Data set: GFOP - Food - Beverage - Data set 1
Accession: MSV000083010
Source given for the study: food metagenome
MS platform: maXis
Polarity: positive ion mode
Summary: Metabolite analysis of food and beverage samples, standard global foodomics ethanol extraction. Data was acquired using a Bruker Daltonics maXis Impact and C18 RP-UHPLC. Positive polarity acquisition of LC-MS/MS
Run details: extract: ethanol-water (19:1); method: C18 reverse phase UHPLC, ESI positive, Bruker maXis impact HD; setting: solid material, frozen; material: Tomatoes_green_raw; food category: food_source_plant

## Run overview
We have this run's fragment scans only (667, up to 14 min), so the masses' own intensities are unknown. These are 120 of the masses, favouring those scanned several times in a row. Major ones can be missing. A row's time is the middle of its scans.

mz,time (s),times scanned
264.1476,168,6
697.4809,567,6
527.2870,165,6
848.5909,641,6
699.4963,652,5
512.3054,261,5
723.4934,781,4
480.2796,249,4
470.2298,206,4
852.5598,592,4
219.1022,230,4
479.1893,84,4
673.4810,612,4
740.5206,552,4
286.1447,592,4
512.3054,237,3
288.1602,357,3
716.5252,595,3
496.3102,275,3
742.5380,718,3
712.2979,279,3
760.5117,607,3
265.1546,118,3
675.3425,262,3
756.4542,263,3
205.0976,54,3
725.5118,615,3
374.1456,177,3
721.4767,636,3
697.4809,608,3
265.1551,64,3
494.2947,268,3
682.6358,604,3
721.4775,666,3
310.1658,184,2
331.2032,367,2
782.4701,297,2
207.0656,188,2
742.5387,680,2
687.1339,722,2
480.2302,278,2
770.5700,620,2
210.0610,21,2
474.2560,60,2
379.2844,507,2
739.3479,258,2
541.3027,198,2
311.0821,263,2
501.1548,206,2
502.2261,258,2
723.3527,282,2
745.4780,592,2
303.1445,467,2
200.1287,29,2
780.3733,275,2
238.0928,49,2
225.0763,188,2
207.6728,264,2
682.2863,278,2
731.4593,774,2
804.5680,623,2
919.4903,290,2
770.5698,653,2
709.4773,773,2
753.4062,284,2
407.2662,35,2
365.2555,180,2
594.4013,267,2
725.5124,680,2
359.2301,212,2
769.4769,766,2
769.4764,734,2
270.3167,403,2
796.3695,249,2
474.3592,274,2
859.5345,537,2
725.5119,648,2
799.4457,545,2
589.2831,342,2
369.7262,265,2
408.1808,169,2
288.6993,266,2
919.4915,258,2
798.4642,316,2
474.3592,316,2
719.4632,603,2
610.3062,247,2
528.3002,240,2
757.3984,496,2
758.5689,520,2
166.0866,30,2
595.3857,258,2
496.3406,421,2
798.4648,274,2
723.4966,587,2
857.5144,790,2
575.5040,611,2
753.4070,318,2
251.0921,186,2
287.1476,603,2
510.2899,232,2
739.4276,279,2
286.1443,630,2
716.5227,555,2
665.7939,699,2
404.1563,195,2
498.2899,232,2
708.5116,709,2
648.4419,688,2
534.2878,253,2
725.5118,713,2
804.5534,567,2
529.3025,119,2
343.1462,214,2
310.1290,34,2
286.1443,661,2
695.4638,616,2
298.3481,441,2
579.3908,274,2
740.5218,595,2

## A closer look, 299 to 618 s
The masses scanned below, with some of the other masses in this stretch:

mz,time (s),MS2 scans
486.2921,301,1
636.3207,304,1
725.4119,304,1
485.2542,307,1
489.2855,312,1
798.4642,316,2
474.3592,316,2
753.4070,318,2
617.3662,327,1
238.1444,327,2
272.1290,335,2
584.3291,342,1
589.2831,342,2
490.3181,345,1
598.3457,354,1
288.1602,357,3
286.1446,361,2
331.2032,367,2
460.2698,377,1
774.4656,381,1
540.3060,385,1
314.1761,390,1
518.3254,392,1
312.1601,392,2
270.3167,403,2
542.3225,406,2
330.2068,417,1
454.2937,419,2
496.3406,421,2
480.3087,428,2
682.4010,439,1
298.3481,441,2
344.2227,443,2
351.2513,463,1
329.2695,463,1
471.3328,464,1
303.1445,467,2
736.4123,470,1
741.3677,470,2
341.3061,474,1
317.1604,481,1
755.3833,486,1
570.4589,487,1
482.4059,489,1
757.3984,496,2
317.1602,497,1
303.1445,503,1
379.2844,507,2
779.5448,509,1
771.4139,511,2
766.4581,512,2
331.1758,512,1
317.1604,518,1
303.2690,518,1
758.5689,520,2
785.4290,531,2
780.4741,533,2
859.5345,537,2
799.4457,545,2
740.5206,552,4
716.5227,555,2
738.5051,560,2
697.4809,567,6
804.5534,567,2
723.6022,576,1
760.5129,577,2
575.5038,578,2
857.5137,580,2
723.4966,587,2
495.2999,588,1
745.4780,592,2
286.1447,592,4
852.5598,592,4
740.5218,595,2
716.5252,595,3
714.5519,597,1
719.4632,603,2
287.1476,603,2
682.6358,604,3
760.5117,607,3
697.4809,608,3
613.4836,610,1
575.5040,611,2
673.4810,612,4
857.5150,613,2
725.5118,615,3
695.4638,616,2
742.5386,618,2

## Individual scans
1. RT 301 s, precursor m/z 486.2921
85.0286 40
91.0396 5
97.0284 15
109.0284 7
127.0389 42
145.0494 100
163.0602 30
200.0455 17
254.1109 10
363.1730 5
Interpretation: [M+NH4]+ of C21H40O11; a weak lead is CCCCCCCCCOC1OC(CO)C(OC2OC(CO)C(O)C(O)C2O)C(O)C1O or something close to it.
Structure candidates for C21H40O11 [M+NH4]+, most likely first:
- CCCCCCCCCOC1OC(CO)C(OC2OC(CO)C(O)C(O)C2O)C(O)C1O 14%
- not listed 86%
Peaks:
- m/z 85.0286 C4H5O2+
- m/z 91.0396 C3H7O3+
- m/z 97.0284 C5H5O2+
- m/z 109.0284 C6H5O2+
- m/z 127.0389 C6H7O3+
- m/z 145.0494 C6H9O4+
- m/z 163.0602 C6H11O5+

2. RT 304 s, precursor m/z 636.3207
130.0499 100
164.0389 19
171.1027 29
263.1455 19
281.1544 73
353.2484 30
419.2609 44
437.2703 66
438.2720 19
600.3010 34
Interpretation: Likely formula C33H49NO9S ([M+H]+, ion C33H50NO9S+). Likely class: Steroids and steroid derivatives.
Peaks:
- m/z 130.0499 C5H8NO3+
- m/z 263.1455 C16H23OS+
- m/z 281.1544 C19H21O2+
- m/z 353.2484 C24H33O2+
- m/z 419.2609 C25H39O3S+
- m/z 600.3010 C33H46NO7S+

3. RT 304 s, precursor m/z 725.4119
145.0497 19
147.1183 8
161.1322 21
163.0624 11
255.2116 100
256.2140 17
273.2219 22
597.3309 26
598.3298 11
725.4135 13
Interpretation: Best ion formula, uncertain: C38H61O13+. Another ion of the same compound would help confirm this.
Peaks:
- m/z 145.0497 C6H9O4+
- m/z 161.1322 C12H17+
- m/z 255.2116 C19H27+
- m/z 273.2219 C19H29O+
- m/z 725.4135 precursor

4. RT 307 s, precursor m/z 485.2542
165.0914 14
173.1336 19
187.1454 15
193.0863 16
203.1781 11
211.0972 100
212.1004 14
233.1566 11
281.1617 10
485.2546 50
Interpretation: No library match. Formula: undetermined. Small ions: 165.0914 C10H13O2+.

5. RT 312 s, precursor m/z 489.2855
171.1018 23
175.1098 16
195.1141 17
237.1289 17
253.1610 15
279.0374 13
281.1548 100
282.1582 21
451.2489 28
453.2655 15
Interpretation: Ion formula C28H41O7+; adduct and structure open.

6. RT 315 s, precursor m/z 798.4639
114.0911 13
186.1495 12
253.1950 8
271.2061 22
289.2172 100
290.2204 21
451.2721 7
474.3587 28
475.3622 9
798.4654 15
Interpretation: Likely formula C41H67NO14 ([M+H]+, ion C41H68NO14+).
Peaks:
- m/z 114.0911 C6H12NO+
- m/z 186.1495 C10H20NO2+
- m/z 253.1950 C19H25+
- m/z 271.2061 C19H27O+
- m/z 289.2172 C19H29O2+
- m/z 474.3587 C29H48NO4+
- m/z 798.4654 precursor

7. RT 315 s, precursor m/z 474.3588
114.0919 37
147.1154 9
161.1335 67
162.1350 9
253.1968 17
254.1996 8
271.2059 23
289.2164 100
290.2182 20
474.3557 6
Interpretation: Best ion formula, uncertain: C29H48NO4+. This spectrum alone may not be enough to confirm it.
Peaks:
- m/z 114.0919 C6H12NO+
- m/z 271.2059 C19H27O+
- m/z 289.2164 C19H29O2+
- m/z 474.3557 precursor

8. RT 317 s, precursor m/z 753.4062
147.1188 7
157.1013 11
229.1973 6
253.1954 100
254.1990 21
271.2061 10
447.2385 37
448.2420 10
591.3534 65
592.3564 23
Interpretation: Likely formula C39H60O14 ([M+H]+, ion C39H61O14+).
Peaks:
- m/z 157.1013 C12H13+
- m/z 253.1954 C19H25+
- m/z 271.2061 C19H27O+
- m/z 447.2385 C25H35O7+
- m/z 591.3534 C33H51O9+

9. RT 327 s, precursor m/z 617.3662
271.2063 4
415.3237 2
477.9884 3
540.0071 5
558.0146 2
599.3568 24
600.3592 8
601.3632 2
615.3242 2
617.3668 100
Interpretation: [M+Na]+ of C33H54O9; a weak lead is CC(CCC1(O)OC2CC3C4CC=C5CC(O)CCC5(C)C4CCC3(C)C2C1C)COC1OC(CO)C(O)C(O)C1O or something close to it. Likely class: Steroids and steroid derivatives.
Peaks:
- m/z 271.2063 C19H27O+
- m/z 599.3568 C33H52NaO8+
- m/z 617.3668 precursor

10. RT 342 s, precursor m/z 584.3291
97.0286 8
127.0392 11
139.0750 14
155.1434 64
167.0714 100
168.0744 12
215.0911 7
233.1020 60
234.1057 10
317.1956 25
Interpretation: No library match. Formula: undetermined. Small ions: 155.1434 C10H19O+, 127.0392 C6H7O3+, 97.0286 C5H5O2+.

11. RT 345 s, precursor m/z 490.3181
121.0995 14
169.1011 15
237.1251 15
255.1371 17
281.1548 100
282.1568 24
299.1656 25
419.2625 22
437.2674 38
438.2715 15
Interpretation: Likely formula C28H40O6 ([M+NH4]+, ion C28H44NO6+).

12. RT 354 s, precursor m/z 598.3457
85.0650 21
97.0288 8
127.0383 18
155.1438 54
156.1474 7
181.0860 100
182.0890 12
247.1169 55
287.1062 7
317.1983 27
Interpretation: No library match. Formula: undetermined. Small ions: 97.0288 C5H5O2+, 85.0650 C5H9O+.

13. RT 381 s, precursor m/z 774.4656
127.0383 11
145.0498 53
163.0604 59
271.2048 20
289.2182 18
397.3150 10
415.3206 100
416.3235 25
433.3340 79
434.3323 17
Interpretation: Likely formula C39H64O14 ([M+NH4]+, ion C39H68NO14+).
Structure candidates for C39H64O14 [M+NH4]+, most likely first:
- CC1CCC2(OC1)OC1C(O)C3C4CCC5CC(OC6OC(CO)C(O)C(O)C6OC6OC(CO)C(O)C(O)C6O)CCC5(C)C4CCC3(C)C1C2C 18%
- Anemarrhenasaponin a2, CC1CCC2(OC1)OC1CC3C4CCC5CC(OC6OC(CO)C(O)C(O)C6OC6OC(CO)C(O)C(O)C6O)C(O)CC5(C)C4CCC3(C)C1C2C 17%
- CC1CCC2(OC1)OC1CC3C4CCC5CC(OC6OC(CO)C(OC7OC(CO)C(O)C(O)C7O)C(O)C6O)C(O)CC5(C)C4CCC3(C)C1C2C 4%
- CC1CCC2(OC1)OC1CC3C4CCC5CC(OC6OC(CO)C(O)C(O)C6OC6OC(CO)C(O)C(O)C6O)CCC5(C)C4CCC3(C)C1(O)C2C 4%
- CC1CCC2(OC1)OC1CC3C4CCC5CC(OC6OC(CO)C(O)C(O)C6OC6OC(CO)C(O)C(O)C6O)CC(O)C5(C)C4CCC3(C)C1C2C 3%
- not listed 54%
Peaks:
- m/z 127.0383 C6H7O3+
- m/z 145.0498 C6H9O4+
- m/z 163.0604 C6H11O5+
- m/z 271.2048 C19H27O+
- m/z 415.3206 C27H43O3+

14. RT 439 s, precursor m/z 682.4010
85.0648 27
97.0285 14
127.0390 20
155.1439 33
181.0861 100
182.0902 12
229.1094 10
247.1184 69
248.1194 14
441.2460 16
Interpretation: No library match. Formula: undetermined. Small ions: 127.0390 C6H7O3+, 97.0285 C5H5O2+, 85.0648 C5H9O+.

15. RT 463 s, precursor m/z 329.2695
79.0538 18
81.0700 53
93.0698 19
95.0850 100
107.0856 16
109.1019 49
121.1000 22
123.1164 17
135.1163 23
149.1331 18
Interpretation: [M+H]+ of C19H36O4; a weak lead is Avocadene 1-acetate, C=CCCCCCCCCCCCC(O)CC(O)COC(C)=O or something close to it.
Peaks:
- m/z 79.0538 C6H7+
- m/z 81.0700 C6H9+
- m/z 93.0698 C7H9+
- m/z 95.0850 C7H11+
- m/z 107.0856 C8H11+
- m/z 109.1019 C8H13+
- m/z 123.1164 C9H15+
- m/z 135.1163 C10H15+
- m/z 149.1331 C11H17+

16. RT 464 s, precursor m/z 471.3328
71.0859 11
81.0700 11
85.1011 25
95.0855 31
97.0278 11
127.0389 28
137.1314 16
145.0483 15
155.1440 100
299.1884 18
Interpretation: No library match. Formula: undetermined. Small ions: 127.0389 C6H7O3+, 95.0855 C7H11+, 85.1011 C6H13+, 81.0700 C6H9+, 71.0859 C5H11+.

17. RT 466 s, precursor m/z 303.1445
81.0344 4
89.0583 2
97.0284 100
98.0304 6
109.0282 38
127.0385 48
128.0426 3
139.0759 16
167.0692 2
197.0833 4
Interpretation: Best ion formula, uncertain: C14H23O7+.
Peaks:
- m/z 81.0344 C5H5O+
- m/z 97.0284 C5H5O2+
- m/z 109.0282 C6H5O2+
- m/z 127.0385 C6H7O3+
- m/z 139.0759 C8H11O2+

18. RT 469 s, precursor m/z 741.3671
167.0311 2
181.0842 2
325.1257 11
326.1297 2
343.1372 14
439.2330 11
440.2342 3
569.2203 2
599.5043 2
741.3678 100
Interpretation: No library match. Formula: undetermined.

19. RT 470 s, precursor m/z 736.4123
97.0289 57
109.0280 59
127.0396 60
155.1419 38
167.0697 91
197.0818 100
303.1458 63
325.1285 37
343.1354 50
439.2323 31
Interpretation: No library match. Formula: undetermined. Small ions: 127.0396 C6H7O3+, 97.0289 C5H5O2+.

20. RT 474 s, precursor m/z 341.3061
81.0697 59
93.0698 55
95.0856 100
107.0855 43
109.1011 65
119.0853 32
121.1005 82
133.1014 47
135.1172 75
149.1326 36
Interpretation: Ion formula C21H41O3+; adduct and structure open.
Peaks:
- m/z 81.0697 C6H9+
- m/z 93.0698 C7H9+
- m/z 95.0856 C7H11+
- m/z 107.0855 C8H11+
- m/z 109.1011 C8H13+
- m/z 119.0853 C9H11+
- m/z 121.1005 C9H13+
- m/z 133.1014 C10H13+
- m/z 135.1172 C10H15+
- m/z 149.1326 C11H17+

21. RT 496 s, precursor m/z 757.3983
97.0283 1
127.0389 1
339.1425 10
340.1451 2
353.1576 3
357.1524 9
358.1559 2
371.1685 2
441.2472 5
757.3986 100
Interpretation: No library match. Formula: undetermined. Small ions: 127.0389 C6H7O3+, 97.0283 C5H5O2+.

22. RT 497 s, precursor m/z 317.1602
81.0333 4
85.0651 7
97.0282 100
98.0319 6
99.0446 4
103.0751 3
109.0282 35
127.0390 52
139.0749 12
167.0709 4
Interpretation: Best ion formula, uncertain: C15H25O7+.
Peaks:
- m/z 81.0333 C5H5O+
- m/z 85.0651 C5H9O+
- m/z 97.0282 C5H5O2+
- m/z 109.0282 C6H5O2+
- m/z 127.0390 C6H7O3+
- m/z 139.0749 C8H11O2+

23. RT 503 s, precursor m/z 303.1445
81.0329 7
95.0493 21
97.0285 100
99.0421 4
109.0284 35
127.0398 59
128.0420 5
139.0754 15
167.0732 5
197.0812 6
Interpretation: Best ion formula, uncertain: C14H23O7+.
Structure candidates, most likely first:
- CC(C)C(=O)OC1C(O)OC(CO)C(O)C1OC(=O)C(C)C as [M+H-H2O]+ (in silico) 13%
- CCCC(=O)OC1C2OCC(O2)C(O)C1OC(=O)CCC as [M+H]+ 5%
- not listed 82%
Peaks:
- m/z 81.0329 C5H5O+
- m/z 95.0493 C6H7O+
- m/z 97.0285 C5H5O2+
- m/z 109.0284 C6H5O2+
- m/z 127.0398 C6H7O3+
- m/z 139.0754 C8H11O2+
- m/z 197.0812 C10H13O4+

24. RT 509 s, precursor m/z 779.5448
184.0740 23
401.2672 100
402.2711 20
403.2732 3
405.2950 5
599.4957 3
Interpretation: Best ion formula, uncertain: C46H76NaO8+. Another ion of the same compound would help confirm this.

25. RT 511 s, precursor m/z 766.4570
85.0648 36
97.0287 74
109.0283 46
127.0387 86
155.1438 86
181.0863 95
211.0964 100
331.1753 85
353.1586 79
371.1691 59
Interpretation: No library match. Formula: undetermined. Small ions: 127.0387 C6H7O3+, 109.0283 C6H5O2+, 97.0287 C5H5O2+, 85.0648 C5H9O+.

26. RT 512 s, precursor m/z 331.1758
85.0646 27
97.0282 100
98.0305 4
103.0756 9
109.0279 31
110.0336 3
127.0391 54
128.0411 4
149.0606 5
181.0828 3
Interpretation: Ion formula C16H27O7+; adduct and structure open.
Peaks:
- m/z 85.0646 C5H9O+
- m/z 97.0282 C5H5O2+
- m/z 103.0756 C5H11O2+
- m/z 109.0279 C6H5O2+
- m/z 127.0391 C6H7O3+
- m/z 149.0606 C9H9O2+

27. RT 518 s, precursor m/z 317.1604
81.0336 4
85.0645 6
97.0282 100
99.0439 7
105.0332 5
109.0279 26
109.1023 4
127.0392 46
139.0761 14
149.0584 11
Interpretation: Best ion formula, uncertain: C15H25O7+.
Peaks:
- m/z 85.0645 C5H9O+
- m/z 97.0282 C5H5O2+
- m/z 99.0439 C5H7O2+
- m/z 105.0332 C7H5O+
- m/z 109.0279 C6H5O2+
- m/z 127.0392 C6H7O3+
- m/z 139.0761 C8H11O2+

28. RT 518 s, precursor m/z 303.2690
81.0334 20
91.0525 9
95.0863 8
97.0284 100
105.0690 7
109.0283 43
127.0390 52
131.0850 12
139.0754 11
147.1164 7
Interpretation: Ion formula C21H35O+; adduct and structure open. A better scan would help confirm this. Some main peaks are unassigned, so the spectrum may be mixed.

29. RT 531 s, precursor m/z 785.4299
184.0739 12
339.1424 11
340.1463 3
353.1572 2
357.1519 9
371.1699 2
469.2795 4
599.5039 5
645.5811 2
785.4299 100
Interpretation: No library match. Formula: undetermined.

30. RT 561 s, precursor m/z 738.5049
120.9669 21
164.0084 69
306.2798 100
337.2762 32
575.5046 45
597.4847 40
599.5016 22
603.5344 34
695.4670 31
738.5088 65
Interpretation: Ion formula C39H74NNaO8P+; adduct and structure open.
Peaks:
- m/z 164.0084 C2H8NNaO4P+
- m/z 306.2798 C20H36NO+
- m/z 337.2762 C24H35N+•
- m/z 575.5046 C37H67O4+
- m/z 597.4847 C37H66NaO4+
- m/z 599.5016 C37H68NaO4+
- m/z 738.5088 precursor

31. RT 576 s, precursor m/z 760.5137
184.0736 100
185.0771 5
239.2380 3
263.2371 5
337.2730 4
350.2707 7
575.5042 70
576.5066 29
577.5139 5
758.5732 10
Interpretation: PS 34:2, C40H74NO10P, [M+H]+; phosphatidylserine by its class-specific fragments.
Peaks:
- m/z 263.2371 C18H31O+
- m/z 337.2730 C21H37O3+
- m/z 575.5042 C37H67O4+

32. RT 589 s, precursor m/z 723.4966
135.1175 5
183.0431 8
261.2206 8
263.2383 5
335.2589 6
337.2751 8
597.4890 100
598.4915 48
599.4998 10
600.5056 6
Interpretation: Likely formula C41H71O8P ([M+H]+, ion C41H72O8P+).
Peaks:
- m/z 135.1175 C10H15+
- m/z 183.0431 C12H7O2+
- m/z 261.2206 C18H29O+
- m/z 335.2589 C21H35O3+
- m/z 337.2751 C21H37O3+
- m/z 597.4890 C39H65O4+

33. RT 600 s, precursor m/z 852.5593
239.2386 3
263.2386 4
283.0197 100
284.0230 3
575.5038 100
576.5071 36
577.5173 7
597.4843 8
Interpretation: Lipid: PI 34:2 (C43H79O13P, [M+NH4]+).
Peaks:
- m/z 575.5038 C37H67O4+
- m/z 577.5173 C37H69O4+
- m/z 597.4843 C32H70O7P+

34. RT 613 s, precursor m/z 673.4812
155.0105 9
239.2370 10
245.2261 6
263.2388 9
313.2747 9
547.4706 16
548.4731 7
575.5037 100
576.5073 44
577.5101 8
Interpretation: Likely formula C37H69O8P ([M+H]+, ion C37H70O8P+).
Peaks:
- m/z 155.0105 C3H8O5P+
- m/z 239.2370 C16H31O+
- m/z 245.2261 C18H29+
- m/z 313.2747 C19H37O3+
- m/z 547.4706 C35H63O4+
- m/z 575.5037 C37H67O4+

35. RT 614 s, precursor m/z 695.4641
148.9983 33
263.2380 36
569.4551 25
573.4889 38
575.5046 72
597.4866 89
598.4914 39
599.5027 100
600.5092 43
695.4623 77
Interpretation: Elutes with scan 34, and the two masses fit one molecule, C37H69O8P, as [M+H]+ there and [M+Na]+ here. That would make the ion C37H69NaO8P+.
Peaks:
- m/z 148.9983 C2H7NaO4P+
- m/z 263.2380 C18H31O+
- m/z 597.4866 C37H66NaO4+
- m/z 599.5027 C37H68NaO4+
- m/z 695.4623 precursor

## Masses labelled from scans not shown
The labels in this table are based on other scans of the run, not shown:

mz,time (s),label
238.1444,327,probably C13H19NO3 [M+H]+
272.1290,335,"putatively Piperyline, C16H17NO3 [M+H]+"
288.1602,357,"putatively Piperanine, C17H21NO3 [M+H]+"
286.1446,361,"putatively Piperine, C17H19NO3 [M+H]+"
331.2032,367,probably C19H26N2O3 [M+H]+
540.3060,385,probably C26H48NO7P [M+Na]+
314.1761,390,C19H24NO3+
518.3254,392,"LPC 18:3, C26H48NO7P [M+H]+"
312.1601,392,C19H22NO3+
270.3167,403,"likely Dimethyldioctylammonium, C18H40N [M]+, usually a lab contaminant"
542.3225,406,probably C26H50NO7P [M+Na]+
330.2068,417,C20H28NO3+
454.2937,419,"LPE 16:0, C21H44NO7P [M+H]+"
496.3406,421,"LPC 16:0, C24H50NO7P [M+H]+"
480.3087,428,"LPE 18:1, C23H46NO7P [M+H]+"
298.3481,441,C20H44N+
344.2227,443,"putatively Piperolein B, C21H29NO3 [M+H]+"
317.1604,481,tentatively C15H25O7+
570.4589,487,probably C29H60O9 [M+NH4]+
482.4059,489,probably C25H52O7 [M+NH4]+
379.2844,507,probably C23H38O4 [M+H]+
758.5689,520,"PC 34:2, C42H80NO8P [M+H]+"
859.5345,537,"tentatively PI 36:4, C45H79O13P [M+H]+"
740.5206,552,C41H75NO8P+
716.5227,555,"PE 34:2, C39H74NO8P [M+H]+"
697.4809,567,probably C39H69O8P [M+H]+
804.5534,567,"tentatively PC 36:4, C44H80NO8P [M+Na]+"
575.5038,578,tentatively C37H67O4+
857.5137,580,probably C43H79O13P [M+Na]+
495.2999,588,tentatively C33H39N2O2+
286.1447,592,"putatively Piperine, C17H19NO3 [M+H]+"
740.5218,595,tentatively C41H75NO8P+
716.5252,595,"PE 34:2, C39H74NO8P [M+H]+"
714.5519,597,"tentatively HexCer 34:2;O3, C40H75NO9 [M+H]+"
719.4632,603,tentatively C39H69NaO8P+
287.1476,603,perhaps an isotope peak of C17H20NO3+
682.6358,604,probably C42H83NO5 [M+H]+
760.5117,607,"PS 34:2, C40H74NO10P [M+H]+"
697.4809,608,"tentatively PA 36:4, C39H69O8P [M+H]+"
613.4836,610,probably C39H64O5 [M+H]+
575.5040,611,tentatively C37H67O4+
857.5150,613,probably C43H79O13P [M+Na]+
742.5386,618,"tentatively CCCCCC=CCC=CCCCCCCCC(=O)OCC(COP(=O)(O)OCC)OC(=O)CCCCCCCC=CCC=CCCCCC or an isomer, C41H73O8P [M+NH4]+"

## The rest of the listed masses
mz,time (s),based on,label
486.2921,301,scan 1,"tentatively CCCCCCCCCOC1OC(CO)C(OC2OC(CO)C(O)C(O)C2O)C(O)C1O or an isomer, C21H40O11 [M+NH4]+"
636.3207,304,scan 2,probably C33H49NO9S [M+H]+
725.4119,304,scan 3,tentatively C38H61O13+
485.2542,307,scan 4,unassigned
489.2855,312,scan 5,probably C28H41O7+
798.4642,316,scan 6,probably C41H67NO14 [M+H]+
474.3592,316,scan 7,tentatively C29H48NO4+
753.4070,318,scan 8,probably C39H60O14 [M+H]+
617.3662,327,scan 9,"tentatively CC(CCC1(O)OC2CC3C4CC=C5CC(O)CCC5(C)C4CCC3(C)C2C1C)COC1OC(CO)C(O)C(O)C1O or an isomer, C33H54O9 [M+Na]+"
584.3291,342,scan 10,unassigned
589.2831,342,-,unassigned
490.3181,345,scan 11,probably C28H40O6 [M+NH4]+
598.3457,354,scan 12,unassigned
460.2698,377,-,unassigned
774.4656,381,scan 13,probably C39H64O14 [M+NH4]+
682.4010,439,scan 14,unassigned
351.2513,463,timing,probably [M+Na]+ of the molecule that gives 329.2695 (tentatively Avocadene 1-acetate or an isomer)
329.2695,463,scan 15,"tentatively Avocadene 1-acetate or an isomer, C19H36O4 [M+H]+"
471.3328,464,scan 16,unassigned
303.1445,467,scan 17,tentatively C14H23O7+
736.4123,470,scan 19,unassigned
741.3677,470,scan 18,unassigned
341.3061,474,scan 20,C21H41O3+
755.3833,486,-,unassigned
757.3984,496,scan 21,unassigned
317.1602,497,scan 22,tentatively C15H25O7+
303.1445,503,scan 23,tentatively C14H23O7+
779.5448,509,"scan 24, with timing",probably [2M+Na]+ of the molecule that gives 379.2844 (C23H38O4)
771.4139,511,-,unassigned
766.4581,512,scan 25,unassigned
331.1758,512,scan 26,C16H27O7+
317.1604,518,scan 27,tentatively C15H25O7+
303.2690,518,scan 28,probably C21H35O+ (the spectrum may be mixed)
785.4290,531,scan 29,unassigned
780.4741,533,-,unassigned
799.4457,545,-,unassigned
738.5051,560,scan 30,C39H74NNaO8P+
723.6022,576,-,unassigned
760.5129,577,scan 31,"PS 34:2, C40H74NO10P [M+H]+"
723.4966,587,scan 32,probably C41H71O8P [M+H]+
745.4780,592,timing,probably [M+Na]+ of the molecule that gives 723.4966 (C41H71O8P)
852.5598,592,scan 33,"PI 34:2, C43H79O13P [M+NH4]+"
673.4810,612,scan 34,probably C37H69O8P [M+H]+
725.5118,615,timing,probably [M+H]+ of the molecule that gives 742.5386 (C41H73O8P)
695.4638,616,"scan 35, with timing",probably [M+Na]+ of the molecule that gives 673.4810 (C37H69O8P)

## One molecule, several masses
- At 463 s, 2 masses probably come from one molecule, tentatively Avocadene 1-acetate or an isomer (C19H36O4): 329.2695 [M+H]+ and 351.2513 [M+Na]+.
- At 507 s, 2 masses probably come from one molecule, C23H38O4: 379.2844 [M+H]+ and 779.5448 [2M+Na]+.
- At 587 s, 2 masses probably come from one molecule, C41H71O8P: 723.4966 [M+H]+ and 745.4780 [M+Na]+.
- At 612 s, 2 masses probably come from one molecule, C37H69O8P: 673.4810 [M+H]+ and 695.4638 [M+Na]+.
- At 618 s, 2 masses probably come from one molecule, tentatively CCCCCC=CCC=CCCCCCCCC(=O)OCC(COP(=O)(O)OCC)OC(=O)CCCCCCCC=CCC=CCCCCC or an isomer (C41H73O8P): 742.5386 [M+NH4]+ and 725.5118 [M+H]+.